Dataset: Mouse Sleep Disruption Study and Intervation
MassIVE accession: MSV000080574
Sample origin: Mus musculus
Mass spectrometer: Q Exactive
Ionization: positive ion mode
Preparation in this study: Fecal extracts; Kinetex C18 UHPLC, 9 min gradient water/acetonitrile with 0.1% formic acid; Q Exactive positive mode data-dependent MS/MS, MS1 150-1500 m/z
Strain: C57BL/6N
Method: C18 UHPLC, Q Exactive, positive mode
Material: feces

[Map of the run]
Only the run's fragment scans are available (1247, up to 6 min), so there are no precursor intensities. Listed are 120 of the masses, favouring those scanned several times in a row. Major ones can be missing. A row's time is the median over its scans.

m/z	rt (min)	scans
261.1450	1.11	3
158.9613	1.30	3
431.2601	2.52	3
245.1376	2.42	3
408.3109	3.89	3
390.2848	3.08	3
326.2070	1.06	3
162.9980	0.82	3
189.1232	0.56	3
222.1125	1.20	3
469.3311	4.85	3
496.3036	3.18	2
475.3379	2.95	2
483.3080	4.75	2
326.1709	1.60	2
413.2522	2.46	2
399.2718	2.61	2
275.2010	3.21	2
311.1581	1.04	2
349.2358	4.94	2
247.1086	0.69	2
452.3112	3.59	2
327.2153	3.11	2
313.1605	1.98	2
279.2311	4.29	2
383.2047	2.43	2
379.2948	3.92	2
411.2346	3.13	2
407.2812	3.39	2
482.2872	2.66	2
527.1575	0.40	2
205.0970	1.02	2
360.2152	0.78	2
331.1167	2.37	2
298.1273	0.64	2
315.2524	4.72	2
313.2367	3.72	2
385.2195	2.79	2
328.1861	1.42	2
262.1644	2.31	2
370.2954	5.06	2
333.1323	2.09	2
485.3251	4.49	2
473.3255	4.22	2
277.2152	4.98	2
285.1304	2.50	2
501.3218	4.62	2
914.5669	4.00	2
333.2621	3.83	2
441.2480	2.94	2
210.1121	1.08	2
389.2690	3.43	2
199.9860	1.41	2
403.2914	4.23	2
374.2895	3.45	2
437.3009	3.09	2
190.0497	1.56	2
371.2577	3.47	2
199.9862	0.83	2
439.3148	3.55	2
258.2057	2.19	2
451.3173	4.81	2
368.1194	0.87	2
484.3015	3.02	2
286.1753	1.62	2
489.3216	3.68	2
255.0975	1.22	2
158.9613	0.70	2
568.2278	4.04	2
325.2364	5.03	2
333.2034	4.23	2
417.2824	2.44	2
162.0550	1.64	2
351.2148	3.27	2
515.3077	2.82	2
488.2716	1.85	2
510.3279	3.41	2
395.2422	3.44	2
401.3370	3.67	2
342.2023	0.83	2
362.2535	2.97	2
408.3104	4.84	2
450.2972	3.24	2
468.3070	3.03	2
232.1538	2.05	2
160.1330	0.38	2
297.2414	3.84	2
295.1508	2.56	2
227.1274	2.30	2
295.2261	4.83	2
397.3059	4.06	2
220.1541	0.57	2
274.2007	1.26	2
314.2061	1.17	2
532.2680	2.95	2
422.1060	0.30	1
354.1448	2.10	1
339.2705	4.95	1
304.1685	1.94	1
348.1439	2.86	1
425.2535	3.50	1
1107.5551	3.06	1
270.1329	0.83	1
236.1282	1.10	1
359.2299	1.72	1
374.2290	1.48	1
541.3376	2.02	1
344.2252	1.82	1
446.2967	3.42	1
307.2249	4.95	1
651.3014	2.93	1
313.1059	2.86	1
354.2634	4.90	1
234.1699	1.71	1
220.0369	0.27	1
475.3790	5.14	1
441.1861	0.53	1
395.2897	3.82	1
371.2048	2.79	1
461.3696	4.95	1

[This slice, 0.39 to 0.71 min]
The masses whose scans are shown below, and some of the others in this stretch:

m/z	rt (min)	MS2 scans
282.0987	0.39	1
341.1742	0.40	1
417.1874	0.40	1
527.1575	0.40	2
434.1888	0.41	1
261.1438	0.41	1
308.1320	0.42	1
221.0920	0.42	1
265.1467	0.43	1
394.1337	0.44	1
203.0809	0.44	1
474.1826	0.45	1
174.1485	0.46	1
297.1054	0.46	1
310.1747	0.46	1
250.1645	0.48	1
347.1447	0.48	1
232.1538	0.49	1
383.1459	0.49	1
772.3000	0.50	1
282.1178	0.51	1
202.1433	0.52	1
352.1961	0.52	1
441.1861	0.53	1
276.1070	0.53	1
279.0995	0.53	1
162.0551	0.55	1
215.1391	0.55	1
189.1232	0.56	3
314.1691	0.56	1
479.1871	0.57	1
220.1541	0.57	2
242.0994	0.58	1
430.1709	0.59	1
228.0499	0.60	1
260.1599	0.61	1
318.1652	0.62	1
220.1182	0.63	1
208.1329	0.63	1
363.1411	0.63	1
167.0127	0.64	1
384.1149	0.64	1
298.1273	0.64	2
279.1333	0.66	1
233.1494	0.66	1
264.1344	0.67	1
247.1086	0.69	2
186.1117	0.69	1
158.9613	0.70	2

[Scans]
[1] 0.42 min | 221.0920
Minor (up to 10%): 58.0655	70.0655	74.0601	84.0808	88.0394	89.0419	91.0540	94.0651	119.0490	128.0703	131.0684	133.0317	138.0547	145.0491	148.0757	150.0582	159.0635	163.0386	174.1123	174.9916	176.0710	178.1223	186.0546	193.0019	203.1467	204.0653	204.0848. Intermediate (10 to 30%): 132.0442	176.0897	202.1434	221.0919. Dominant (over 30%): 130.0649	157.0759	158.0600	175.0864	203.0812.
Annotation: C11H13N2O3+; most likely C11H12N2O3 as [M+H]+. No structure assigned. (p = 0.94).
Peak formulas, by exact mass:
- m/z 58.0655 C3H8N+ loss of C8H5NO3
- m/z 119.0490 C8H7O+ loss of C3H6N2O2
- m/z 130.0649 C9H8N+ loss of C2H5NO3
- m/z 132.0442 C8H6NO+ loss of C3H7NO2
- m/z 157.0759 C10H9N2+ loss of CH2O2 + H2O
- m/z 158.0600 C10H8NO+ loss of CH5NO2
- m/z 175.0864 C10H11N2O+ loss of CH2O2
- m/z 176.0710 C10H10NO2+ loss of CH3NO
- m/z 203.0812 C11H11N2O2+ loss of H2O
- m/z 221.0919 C11H13N2O3+ precursor
Chance of each structure for C11H12N2O3 [M+H]+:
- Oxindolylalanine, NC(CC1C(=O)Nc2ccccc21)C(=O)O, p=38%
- 2-amino-3-(3-hydroxyindol-3-yl)propanoic acid, NC(CC1(O)C=Nc2ccccc21)C(=O)O, p=6%
- O=CC1CC2(O)c3ccccc3NC2(O)N1, p=4%
- not listed, p=52%

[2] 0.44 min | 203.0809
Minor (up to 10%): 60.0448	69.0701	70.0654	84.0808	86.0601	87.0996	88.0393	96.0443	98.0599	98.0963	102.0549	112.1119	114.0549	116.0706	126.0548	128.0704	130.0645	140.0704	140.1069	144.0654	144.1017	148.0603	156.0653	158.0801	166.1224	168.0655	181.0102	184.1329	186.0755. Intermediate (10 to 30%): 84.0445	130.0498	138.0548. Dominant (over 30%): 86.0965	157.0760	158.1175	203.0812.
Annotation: Composition C11H11N2O2+; not identified further. Some main peaks are unassigned, so the spectrum may be mixed.

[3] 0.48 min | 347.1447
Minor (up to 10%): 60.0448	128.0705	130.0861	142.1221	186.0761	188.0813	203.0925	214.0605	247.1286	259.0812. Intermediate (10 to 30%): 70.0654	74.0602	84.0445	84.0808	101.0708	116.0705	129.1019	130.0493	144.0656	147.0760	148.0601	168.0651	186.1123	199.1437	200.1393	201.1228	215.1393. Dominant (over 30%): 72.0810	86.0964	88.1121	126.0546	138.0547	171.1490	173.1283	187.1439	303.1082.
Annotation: C14H23N2O8+; most likely C14H22N2O8 as [M+H]+. No structure assigned. (p = 0.80).
Peak formulas, by exact mass:
- m/z 60.0448 C2H6NO+
- m/z 70.0654 C4H8N+
- m/z 72.0810 C4H10N+
- m/z 74.0602 C3H8NO+
- m/z 84.0445 C4H6NO+
- m/z 84.0808 C5H10N+
- m/z 86.0964 C5H12N+
- m/z 88.1121 C5H14N+
- m/z 101.0708 C4H9N2O+
- m/z 116.0705 C5H10NO2+
- m/z 126.0546 C6H8NO2+
- m/z 128.0705 C6H10NO2+
- m/z 129.1019 C6H13N2O+
- m/z 130.0493 C5H8NO3+
- m/z 130.0861 C6H12NO2+
- m/z 138.0547 C7H8NO2+
- m/z 142.1221 C8H16NO+
- m/z 144.0656 C6H10NO3+
- m/z 147.0760 C5H11N2O3+
- m/z 148.0601 C5H10NO4+ loss of C9H13NO4
- m/z 168.0651 C8H10NO3+ loss of C6H13NO5
- m/z 171.1490 C9H19N2O+ loss of C5H4O7
- m/z 173.1283 C8H17N2O2+ loss of C6H6O6
- m/z 186.0761 C8H12NO4+ loss of C6H11NO4
- m/z 186.1123 C9H16NO3+ loss of C5H7NO5
- m/z 187.1439 C9H19N2O2+ loss of C5H4O6
- m/z 199.1437 C10H19N2O2+ loss of C4H4O6
- m/z 201.1228 C9H17N2O3+ loss of C5H6O5
- m/z 203.0925 C9H15O5+ loss of C5H8N2O3
- m/z 215.1393 C10H19N2O3+ loss of C4H4O5
- m/z 247.1286 C10H19N2O5+ loss of C4H4O3
- m/z 259.0812 C11H15O7+ loss of C3H8N2O
- m/z 303.1082 C13H19O8+ loss of CH4N2

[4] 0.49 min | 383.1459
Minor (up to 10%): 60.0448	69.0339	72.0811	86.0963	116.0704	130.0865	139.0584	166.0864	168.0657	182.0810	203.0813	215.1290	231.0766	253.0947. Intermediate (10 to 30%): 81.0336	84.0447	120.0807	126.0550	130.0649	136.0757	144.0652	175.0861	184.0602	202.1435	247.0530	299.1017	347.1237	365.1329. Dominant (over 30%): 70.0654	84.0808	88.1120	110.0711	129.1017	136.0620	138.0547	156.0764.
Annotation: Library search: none. No confident formula. Mass differences fit 2 H2O to 347.1237. Small ions: 144.0652 C6H10NO3+, 130.0865 C6H12NO2+, 130.0649 C9H8N+, 120.0807 C8H10N+, 116.0704 C5H10NO2+, 88.1120 C5H14N+, 86.0963 C5H12N+, 84.0808 C5H10N+, 84.0447 C4H6NO+, 72.0811 C4H10N+, 70.0654 C4H8N+, 69.0339 C4H5O+, 60.0448 C2H6NO+.

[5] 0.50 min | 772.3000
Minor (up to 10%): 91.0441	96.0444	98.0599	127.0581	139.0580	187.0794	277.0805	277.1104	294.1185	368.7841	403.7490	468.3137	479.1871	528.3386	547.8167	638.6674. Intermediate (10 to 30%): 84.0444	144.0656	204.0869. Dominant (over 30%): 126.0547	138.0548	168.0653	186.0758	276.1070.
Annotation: Composition C30H50N3O20+; not identified further. (p = 0.97).
Peak formulas, by exact mass:
- m/z 84.0444 C4H6NO+
- m/z 126.0547 C6H8NO2+
- m/z 138.0548 C7H8NO2+
- m/z 144.0656 C6H10NO3+
- m/z 168.0653 C8H10NO3+
- m/z 186.0758 C8H12NO4+
- m/z 204.0869 C8H14NO5+
- m/z 276.1070 C11H18NO7+

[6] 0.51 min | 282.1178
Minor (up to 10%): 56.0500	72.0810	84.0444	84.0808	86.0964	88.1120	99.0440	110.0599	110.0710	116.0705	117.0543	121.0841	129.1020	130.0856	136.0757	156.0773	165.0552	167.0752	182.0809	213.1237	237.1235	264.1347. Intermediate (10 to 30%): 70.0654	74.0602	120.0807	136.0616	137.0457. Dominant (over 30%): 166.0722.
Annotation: C11H16N5O4+; most likely C11H15N5O4 as [M+H]+. No structure assigned. (p = 0.94).
Peak formulas, by exact mass:
- m/z 70.0654 C4H8N+
- m/z 74.0602 C3H8NO+
- m/z 84.0808 C5H10N+ loss of C6H6N4O4
- m/z 120.0807 C8H10N+ loss of C3H6N4O4
- m/z 136.0616 C5H6N5+ loss of C6H10O4
- m/z 137.0457 C5H5N4O+ loss of C6H11NO3
- m/z 166.0722 C6H8N5O+ loss of C5H8O3
- m/z 182.0809 C9H12NO3+ loss of C2H4N4O

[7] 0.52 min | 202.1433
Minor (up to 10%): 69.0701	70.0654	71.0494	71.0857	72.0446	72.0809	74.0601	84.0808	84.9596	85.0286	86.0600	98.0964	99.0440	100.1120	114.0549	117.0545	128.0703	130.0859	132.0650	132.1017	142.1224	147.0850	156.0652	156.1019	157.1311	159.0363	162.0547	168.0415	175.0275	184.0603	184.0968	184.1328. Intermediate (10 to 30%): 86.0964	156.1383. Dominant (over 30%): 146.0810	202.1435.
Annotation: Composition C10H20NO3+; not identified further. (p = 1.00).
Peak formulas, by exact mass:
- m/z 70.0654 C4H8N+ loss of C6H12O3
- m/z 71.0857 C5H11+ loss of C5H9NO3
- m/z 72.0446 C3H6NO+ loss of C7H14O2
- m/z 84.0808 C5H10N+ loss of C5H10O3
- m/z 85.0286 C4H5O2+ loss of C6H15NO
- m/z 86.0600 C4H8NO+ loss of C6H12O2
- m/z 86.0964 C5H12N+ loss of C5H8O3
- m/z 99.0440 C5H7O2+ loss of C5H13NO
- m/z 100.1120 C6H14N+ loss of C4H6O3
- m/z 114.0549 C5H8NO2+ loss of C5H12O
- m/z 117.0545 C5H9O3+ loss of C5H11N
- m/z 128.0703 C6H10NO2+ loss of C4H10O
- m/z 130.0859 C6H12NO2+ loss of C4H8O
- m/z 132.0650 C5H10NO3+ loss of C5H10
- m/z 132.1017 C6H14NO2+ loss of C4H6O
- m/z 142.1224 C8H16NO+ loss of C2H4O2
- m/z 146.0810 C6H12NO3+ loss of C4H8
- m/z 156.1019 C8H14NO2+ loss of C2H6O
- m/z 156.1383 C9H18NO+ loss of CH2O2
- m/z 184.1328 C10H18NO2+ loss of H2O
- m/z 202.1435 C10H20NO3+ precursor

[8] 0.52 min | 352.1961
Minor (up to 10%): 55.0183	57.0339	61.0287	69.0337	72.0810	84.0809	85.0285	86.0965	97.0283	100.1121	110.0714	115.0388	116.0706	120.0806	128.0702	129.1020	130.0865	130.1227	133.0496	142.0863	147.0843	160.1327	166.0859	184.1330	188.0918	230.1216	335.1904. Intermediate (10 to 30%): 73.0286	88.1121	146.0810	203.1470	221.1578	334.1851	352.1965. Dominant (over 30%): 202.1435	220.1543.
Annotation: Composition C15H30NO8+; not identified further. (p = 0.96).
Peak formulas, by exact mass:
- m/z 57.0339 C3H5O+
- m/z 73.0286 C3H5O2+
- m/z 84.0809 C5H10N+
- m/z 85.0285 C4H5O2+
- m/z 88.1121 C5H14N+
- m/z 115.0388 C5H7O3+
- m/z 120.0806 C8H10N+
- m/z 146.0810 C6H12NO3+
- m/z 166.0859 C9H12NO2+
- m/z 184.1330 C10H18NO2+ loss of C5H12O6
- m/z 202.1435 C10H20NO3+ loss of C5H10O5
- m/z 220.1543 C10H22NO4+ loss of C5H8O4
- m/z 334.1851 C15H28NO7+ loss of H2O
- m/z 352.1965 C15H30NO8+ precursor

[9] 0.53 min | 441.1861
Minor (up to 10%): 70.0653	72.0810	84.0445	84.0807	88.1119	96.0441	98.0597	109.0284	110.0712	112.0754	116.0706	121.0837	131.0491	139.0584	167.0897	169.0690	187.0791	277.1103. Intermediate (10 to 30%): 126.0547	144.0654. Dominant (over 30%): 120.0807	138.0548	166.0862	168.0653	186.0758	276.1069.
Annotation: C20H29N2O9+; most likely C20H28N2O9 as [M+H]+. No structure assigned. (p = 1.00).
Peak formulas, by exact mass:
- m/z 98.0597 C5H8NO+
- m/z 120.0807 C8H10N+
- m/z 126.0547 C6H8NO2+
- m/z 138.0548 C7H8NO2+
- m/z 144.0654 C6H10NO3+
- m/z 166.0862 C9H12NO2+
- m/z 168.0653 C8H10NO3+
- m/z 186.0758 C8H12NO4+
- m/z 276.1069 C11H18NO7+ loss of C9H11NO2

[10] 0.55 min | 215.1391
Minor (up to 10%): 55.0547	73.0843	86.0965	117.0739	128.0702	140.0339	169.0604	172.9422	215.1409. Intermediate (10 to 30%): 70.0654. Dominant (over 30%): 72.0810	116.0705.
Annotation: [M+H]+ of Valylproline (C10H18N2O3); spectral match. CC(C)C(N)C(=O)N1CCCC1C(=O)O.
Peak formulas, by exact mass:
- m/z 55.0547 C4H7+ loss of C6H12N2O3
- m/z 70.0654 C4H8N+ pyrrolinium (proline/pyrrolidine immonium)
- m/z 72.0810 C4H10N+ valine immonium
- m/z 86.0965 C5H12N+ loss of C5H7NO3
- m/z 116.0705 C5H10NO2+ (*N1CCCC1C(=O)O)
- m/z 215.1409 C10H19N2O3+ precursor

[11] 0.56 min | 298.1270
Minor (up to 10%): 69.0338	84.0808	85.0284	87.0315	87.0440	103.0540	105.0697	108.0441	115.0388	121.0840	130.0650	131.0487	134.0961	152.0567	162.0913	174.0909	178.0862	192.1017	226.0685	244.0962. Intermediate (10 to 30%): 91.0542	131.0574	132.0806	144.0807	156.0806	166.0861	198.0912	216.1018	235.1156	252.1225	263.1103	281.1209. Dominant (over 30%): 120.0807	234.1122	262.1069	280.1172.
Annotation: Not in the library, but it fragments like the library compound (O=CC(NC(Cc1ccccc1)C(=O)O)C(O)C(O)C(O)CO) offset by -30.0106 = -CH2O. Ion C14H20NO6+, neutral C14H19NO6. Treat the relationship as a lead only.
Peak formulas, by exact mass:
- m/z 69.0338 C4H5O+
- m/z 85.0284 C4H5O2+
- m/z 87.0440 C4H7O2+
- m/z 91.0542 C7H7+
- m/z 103.0540 C8H7+ loss of C6H13NO6
- m/z 105.0697 C8H9+ loss of C6H11NO6
- m/z 120.0807 C8H10N+ loss of C6H10O6
- m/z 130.0650 C9H8N+ loss of C5H12O6
- m/z 131.0487 C9H7O+ loss of C5H13NO5
- m/z 132.0806 C9H10N+ loss of C5H10O6
- m/z 144.0807 C10H10N+ loss of C4H10O6
- m/z 156.0806 C11H10N+
- m/z 162.0913 C10H12NO+ loss of C4H8O5
- m/z 166.0861 C9H12NO2+ loss of C5H8O4
- m/z 174.0909 C11H12NO+ loss of C3H8O5
- m/z 178.0862 C10H12NO2+ loss of C4H8O4
- m/z 192.1017 C11H14NO2+ loss of C3H6O4
- m/z 198.0912 C13H12NO+
- m/z 216.1018 C13H14NO2+
- m/z 234.1122 C13H16NO3+ loss of CH2O2 + H2O
- m/z 244.0962 C14H14NO3+ loss of 3 H2O
- m/z 252.1225 C13H18NO4+ loss of CH2O2
- m/z 262.1069 C14H16NO4+ loss of 2 H2O
- m/z 280.1172 C14H18NO5+ loss of H2O

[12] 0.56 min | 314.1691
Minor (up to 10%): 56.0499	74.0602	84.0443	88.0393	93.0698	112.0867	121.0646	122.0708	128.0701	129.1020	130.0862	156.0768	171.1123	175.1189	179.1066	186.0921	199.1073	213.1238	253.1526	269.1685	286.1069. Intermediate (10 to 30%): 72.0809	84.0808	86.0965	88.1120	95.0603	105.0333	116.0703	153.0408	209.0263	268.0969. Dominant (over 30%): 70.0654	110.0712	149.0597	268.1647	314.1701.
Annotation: Ion formula probably C14H24N3O5+. A better scan would help confirm this. (p = 0.68).
Peak formulas, by exact mass:
- m/z 70.0654 C4H8N+
- m/z 72.0809 C4H10N+
- m/z 84.0443 C4H6NO+
- m/z 84.0808 C5H10N+
- m/z 86.0965 C5H12N+
- m/z 88.1120 C5H14N+
- m/z 95.0603 C5H7N2+
- m/z 105.0333 C7H5O+
- m/z 110.0712 C5H8N3+
- m/z 112.0867 C5H10N3+
- m/z 116.0703 C5H10NO2+ loss of C9H14N2O3
- m/z 121.0646 C8H9O+ loss of C6H15N3O4
- m/z 130.0862 C6H12NO2+ loss of C8H12N2O3
- m/z 149.0597 C9H9O2+ loss of C5H15N3O3
- m/z 156.0768 C6H10N3O2+ loss of C8H14O3
- m/z 171.1123 C8H15N2O2+ loss of C6H9NO3
- m/z 186.0921 C12H12NO+
- m/z 213.1238 C10H17N2O3+ loss of C4H7NO2
- m/z 268.1647 C13H22N3O3+ loss of CH2O2
- m/z 314.1701 C14H24N3O5+ precursor

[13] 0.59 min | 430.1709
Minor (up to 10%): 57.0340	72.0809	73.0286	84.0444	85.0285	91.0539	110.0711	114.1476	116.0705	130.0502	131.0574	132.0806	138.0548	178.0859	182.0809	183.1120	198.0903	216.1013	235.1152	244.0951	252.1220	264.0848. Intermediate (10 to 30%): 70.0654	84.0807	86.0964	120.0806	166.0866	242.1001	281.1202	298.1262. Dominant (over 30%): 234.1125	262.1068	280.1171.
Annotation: C19H28NO10+; most likely C19H27NO10 as [M+H]+. No structure assigned. (p = 0.96).
Peak formulas, by exact mass:
- m/z 57.0340 C3H5O+
- m/z 70.0654 C4H8N+
- m/z 72.0809 C4H10N+
- m/z 84.0444 C4H6NO+
- m/z 84.0807 C5H10N+
- m/z 85.0285 C4H5O2+
- m/z 86.0964 C5H12N+
- m/z 116.0705 C5H10NO2+
- m/z 120.0806 C8H10N+
- m/z 130.0502 C5H8NO3+
- m/z 132.0806 C9H10N+
- m/z 138.0548 C7H8NO2+
- m/z 166.0866 C9H12NO2+
- m/z 182.0809 C9H12NO3+
- m/z 198.0903 C13H12NO+
- m/z 234.1125 C13H16NO3+ loss of C6H12O7
- m/z 252.1220 C13H18NO4+ loss of C6H10O6
- m/z 262.1068 C14H16NO4+ loss of C5H12O6
- m/z 280.1171 C14H18NO5+ loss of C5H10O5

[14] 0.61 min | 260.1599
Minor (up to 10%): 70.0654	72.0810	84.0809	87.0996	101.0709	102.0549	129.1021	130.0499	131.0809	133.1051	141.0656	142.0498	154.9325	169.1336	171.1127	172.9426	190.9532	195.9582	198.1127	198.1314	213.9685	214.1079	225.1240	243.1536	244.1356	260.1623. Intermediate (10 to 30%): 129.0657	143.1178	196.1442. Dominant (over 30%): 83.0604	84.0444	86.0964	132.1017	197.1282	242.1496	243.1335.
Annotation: C11H22N3O4+; most likely C11H21N3O4 as [M+H]+. No structure assigned. (p = 0.99).
Peak formulas, by exact mass:
- m/z 83.0604 C4H7N2+ loss of C7H15NO4
- m/z 84.0444 C4H6NO+ loss of C7H16N2O3
- m/z 84.0809 C5H10N+ loss of C6H12N2O4
- m/z 86.0964 C5H12N+ loss of C6H10N2O4
- m/z 101.0709 C4H9N2O+ loss of C7H13NO3
- m/z 102.0549 C4H8NO2+ loss of C7H14N2O2
- m/z 129.0657 C5H9N2O2+ loss of C6H13NO2
- m/z 129.1021 C6H13N2O+ loss of C5H9NO3
- m/z 132.1017 C6H14NO2+ loss of C5H8N2O2
- m/z 141.0656 C6H9N2O2+ loss of C5H13NO2
- m/z 143.1178 C7H15N2O+ loss of C4H7NO3
- m/z 171.1127 C8H15N2O2+ loss of C3H7NO2
- m/z 196.1442 C10H18N3O+ loss of CH2O2 + H2O
- m/z 197.1282 C10H17N2O2+ loss of CH5NO2
- m/z 225.1240 C11H17N2O3+ loss of H2O + NH3
- m/z 242.1496 C11H20N3O3+ loss of H2O
- m/z 243.1335 C11H19N2O4+ loss of NH3
- m/z 260.1623 C11H22N3O4+ precursor
Chance of each structure for C11H21N3O4 [M+H]+:
- Gln-Ile, CCC(C)C(NC(=O)C(N)CCC(N)=O)C(=O)O, p=10%
- Gln-Leu, CC(C)CC(NC(=O)C(N)CCC(N)=O)C(=O)O, p=6%
- not listed, p=84%

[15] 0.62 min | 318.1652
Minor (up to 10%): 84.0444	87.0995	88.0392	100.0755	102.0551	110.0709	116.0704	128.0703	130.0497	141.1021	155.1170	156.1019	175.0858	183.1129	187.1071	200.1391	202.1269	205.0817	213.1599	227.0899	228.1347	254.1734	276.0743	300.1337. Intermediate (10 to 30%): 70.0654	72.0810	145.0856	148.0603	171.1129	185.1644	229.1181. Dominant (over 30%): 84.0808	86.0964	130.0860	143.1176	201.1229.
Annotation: C13H24N3O6+; most likely C13H23N3O6 as [M+H]+. No structure assigned. (p = 0.97). Class: Polypeptides.
Peak formulas, by exact mass:
- m/z 70.0654 C4H8N+
- m/z 72.0810 C4H10N+
- m/z 84.0444 C4H6NO+
- m/z 84.0808 C5H10N+
- m/z 86.0964 C5H12N+
- m/z 88.0392 C3H6NO2+
- m/z 102.0551 C4H8NO2+
- m/z 116.0704 C5H10NO2+
- m/z 130.0497 C5H8NO3+ loss of C8H16N2O3
- m/z 130.0860 C6H12NO2+ loss of C7H12N2O4
- m/z 141.1021 C7H13N2O+ loss of C6H11NO5
- m/z 143.1176 C7H15N2O+ loss of C6H9NO5
- m/z 145.0856 C7H13O3+ loss of C6H11N3O3
- m/z 148.0603 C5H10NO4+ loss of C8H14N2O2
- m/z 156.1019 C8H14NO2+ loss of C5H10N2O4
- m/z 171.1129 C8H15N2O2+ loss of C5H9NO4
- m/z 183.1129 C9H15N2O2+ loss of C4H9NO4
- m/z 185.1644 C10H21N2O+ loss of C3H3NO5
- m/z 200.1391 C9H18N3O2+ loss of C4H6O4
- m/z 201.1229 C9H17N2O3+ loss of C4H7NO3
- m/z 229.1181 C10H17N2O4+ loss of C3H7NO2

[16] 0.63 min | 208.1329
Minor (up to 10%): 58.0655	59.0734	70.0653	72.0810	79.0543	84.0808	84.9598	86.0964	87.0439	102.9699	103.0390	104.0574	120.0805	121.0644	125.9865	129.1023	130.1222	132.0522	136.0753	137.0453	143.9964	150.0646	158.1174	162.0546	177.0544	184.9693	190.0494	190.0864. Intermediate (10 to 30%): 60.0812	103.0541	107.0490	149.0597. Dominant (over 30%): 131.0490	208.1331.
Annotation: Composition C12H18NO2+; not identified further. (p = 1.00).
Peak formulas, by exact mass:
- m/z 58.0655 C3H8N+ loss of C9H10O2
- m/z 60.0812 C3H10N+ loss of C9H8O2
- m/z 72.0810 C4H10N+ loss of C8H8O2
- m/z 84.0808 C5H10N+ loss of C7H8O2
- m/z 86.0964 C5H12N+ loss of C7H6O2
- m/z 87.0439 C4H7O2+ loss of C8H11N
- m/z 103.0541 C8H7+ loss of C4H11NO2
- m/z 107.0490 C7H7O+ loss of C5H11NO
- m/z 120.0805 C8H10N+ loss of C4H8O2
- m/z 131.0490 C9H7O+
- m/z 149.0597 C9H9O2+ loss of C3H9N
- m/z 158.1174 C8H16NO2+ loss of C4H2
- m/z 208.1331 C12H18NO2+ precursor

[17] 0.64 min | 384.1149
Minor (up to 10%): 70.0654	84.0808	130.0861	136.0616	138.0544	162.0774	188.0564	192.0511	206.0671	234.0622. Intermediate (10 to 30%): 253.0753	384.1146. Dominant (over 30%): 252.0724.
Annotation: [M+H]+, C14H17N5O8, O=C(O)CC(Nc1ncnc2c1ncn2C1OC(CO)C(O)C1O)C(=O)O, S-N6-succinyladenosine [level 2] No standard was run, so an isomer is possible.
Peak formulas, by exact mass:
- m/z 136.0616 C5H6N5+ protonated adenine
- m/z 162.0774 C7H8N5+
- m/z 252.0724 C9H10N5O4+ (*n1cnc2c(NC(CC(=O)O)C(=O)O)ncnc21)
- m/z 384.1146 C14H18N5O8+ precursor

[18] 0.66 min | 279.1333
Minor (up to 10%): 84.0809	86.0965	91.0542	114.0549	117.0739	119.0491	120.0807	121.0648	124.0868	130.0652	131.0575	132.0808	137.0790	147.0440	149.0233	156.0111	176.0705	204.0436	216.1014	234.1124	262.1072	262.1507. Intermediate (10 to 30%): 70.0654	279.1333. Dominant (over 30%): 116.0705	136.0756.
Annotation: [M+H]+, C14H18N2O4, c1cc(CC(N)C(=O)N2CCCC2C(=O)O)ccc1O, tyrosyl-proline [level 2].
Peak formulas, by exact mass:
- m/z 70.0654 C4H8N+ pyrrolinium (proline/pyrrolidine immonium)
- m/z 84.0809 C5H10N+ loss of C9H9NO4
- m/z 86.0965 C5H12N+ loss of C9H7NO4
- m/z 91.0542 C7H7+ benzyl/tropylium
- m/z 114.0549 C5H8NO2+ (*N1CCCC1C(=O)O)
- m/z 116.0705 C5H10NO2+ (*N1CCCC1C(=O)O)
- m/z 119.0491 C8H7O+ loss of C6H12N2O3
- m/z 120.0807 C8H10N+ phenylalanine immonium
- m/z 121.0648 C8H9O+ loss of C6H10N2O3
- m/z 130.0652 C9H8N+ loss of C5H11NO4
- m/z 132.0808 C9H10N+ loss of C5H9NO4
- m/z 136.0756 C8H10NO+ tyrosine immonium
- m/z 147.0440 C9H7O2+ loss of C5H12N2O2
- m/z 176.0705 C10H10NO2+ loss of C4H9NO2
- m/z 216.1014 C13H14NO2+ loss of CH5NO2
- m/z 234.1124 C13H16NO3+ loss of CH3NO
- m/z 262.1072 C14H16NO4+ loss of NH3
- m/z 279.1333 C14H19N2O4+ precursor

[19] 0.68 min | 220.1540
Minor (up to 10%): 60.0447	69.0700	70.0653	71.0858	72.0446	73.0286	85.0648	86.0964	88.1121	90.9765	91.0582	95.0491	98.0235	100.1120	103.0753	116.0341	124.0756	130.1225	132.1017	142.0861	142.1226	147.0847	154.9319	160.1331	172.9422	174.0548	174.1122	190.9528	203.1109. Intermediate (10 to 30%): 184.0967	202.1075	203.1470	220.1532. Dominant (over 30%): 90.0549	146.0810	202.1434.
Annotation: C10H22NO4+; most likely C10H21NO4 as [M+H]+. No structure assigned. (p = 0.97).
Peak formulas, by exact mass:
- m/z 72.0446 C3H6NO+ loss of C7H16O3
- m/z 90.0549 C3H8NO2+ loss of C7H14O2
- m/z 116.0341 C4H6NO3+
- m/z 124.0756 C7H10NO+
- m/z 146.0810 C6H12NO3+ loss of C4H10O
- m/z 202.1434 C10H20NO3+ loss of H2O
- m/z 220.1532 C10H22NO4+ precursor

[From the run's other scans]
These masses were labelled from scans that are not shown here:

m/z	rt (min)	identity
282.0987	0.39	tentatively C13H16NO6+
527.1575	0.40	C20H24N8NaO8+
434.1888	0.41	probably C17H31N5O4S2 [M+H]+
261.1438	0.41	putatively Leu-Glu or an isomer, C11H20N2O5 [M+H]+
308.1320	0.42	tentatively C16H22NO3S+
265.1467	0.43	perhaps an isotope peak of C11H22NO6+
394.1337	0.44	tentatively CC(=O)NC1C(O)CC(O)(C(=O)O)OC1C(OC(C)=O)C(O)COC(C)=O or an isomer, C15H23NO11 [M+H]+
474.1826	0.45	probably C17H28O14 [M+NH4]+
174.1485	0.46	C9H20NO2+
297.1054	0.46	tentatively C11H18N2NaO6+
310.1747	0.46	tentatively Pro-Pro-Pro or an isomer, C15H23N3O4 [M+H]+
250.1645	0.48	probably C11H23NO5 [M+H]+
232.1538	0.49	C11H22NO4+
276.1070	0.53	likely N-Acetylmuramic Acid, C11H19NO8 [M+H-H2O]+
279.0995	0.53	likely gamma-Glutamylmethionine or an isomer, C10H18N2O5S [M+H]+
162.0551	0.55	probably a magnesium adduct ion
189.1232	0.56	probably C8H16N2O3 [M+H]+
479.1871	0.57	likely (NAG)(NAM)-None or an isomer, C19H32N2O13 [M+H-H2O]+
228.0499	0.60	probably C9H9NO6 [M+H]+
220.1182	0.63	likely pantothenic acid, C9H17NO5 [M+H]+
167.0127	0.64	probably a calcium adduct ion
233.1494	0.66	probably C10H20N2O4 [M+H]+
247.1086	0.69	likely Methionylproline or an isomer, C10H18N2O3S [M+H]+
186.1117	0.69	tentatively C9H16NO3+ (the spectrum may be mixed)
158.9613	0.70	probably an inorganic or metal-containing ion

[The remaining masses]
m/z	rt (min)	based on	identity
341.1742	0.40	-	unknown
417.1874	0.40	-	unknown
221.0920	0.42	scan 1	probably C11H12N2O3 [M+H]+
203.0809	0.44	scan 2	probably C11H11N2O2+ (the spectrum may be mixed)
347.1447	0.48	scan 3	probably C14H22N2O8 [M+H]+
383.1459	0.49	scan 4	unknown
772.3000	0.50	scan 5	C30H50N3O20+
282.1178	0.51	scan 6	probably C11H15N5O4 [M+H]+
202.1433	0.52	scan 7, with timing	probably [M+H-H2O]+ of the molecule that gives 220.1541 (C10H21NO4)
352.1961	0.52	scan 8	C15H30NO8+
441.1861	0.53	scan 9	probably C20H28N2O9 [M+H]+
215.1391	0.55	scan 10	putatively Valylproline, C10H18N2O3 [M+H]+
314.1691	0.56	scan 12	tentatively C14H24N3O5+
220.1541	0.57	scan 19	probably C10H21NO4 [M+H]+
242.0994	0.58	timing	probably [M+Na]+ of the molecule that gives 220.1182 (likely pantothenic acid)
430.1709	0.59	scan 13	probably C19H27NO10 [M+H]+
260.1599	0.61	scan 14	probably C11H21N3O4 [M+H]+
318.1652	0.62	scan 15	probably C13H23N3O6 [M+H]+
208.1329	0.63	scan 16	C12H18NO2+
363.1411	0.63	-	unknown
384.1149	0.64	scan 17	putatively S-N6-succinyladenosine, C14H17N5O8 [M+H]+
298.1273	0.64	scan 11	C14H20NO6+
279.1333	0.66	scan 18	putatively tyrosyl-proline, C14H18N2O4 [M+H]+
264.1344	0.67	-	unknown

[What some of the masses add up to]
- At 0.57 min, 2 masses probably come from one molecule, C10H21NO4: 220.1541 [M+H]+ and 202.1433 [M+H-H2O]+.
- At 0.63 min, 2 masses probably come from one molecule, likely pantothenic acid (C9H17NO5): 220.1182 [M+H]+ and 242.0994 [M+Na]+.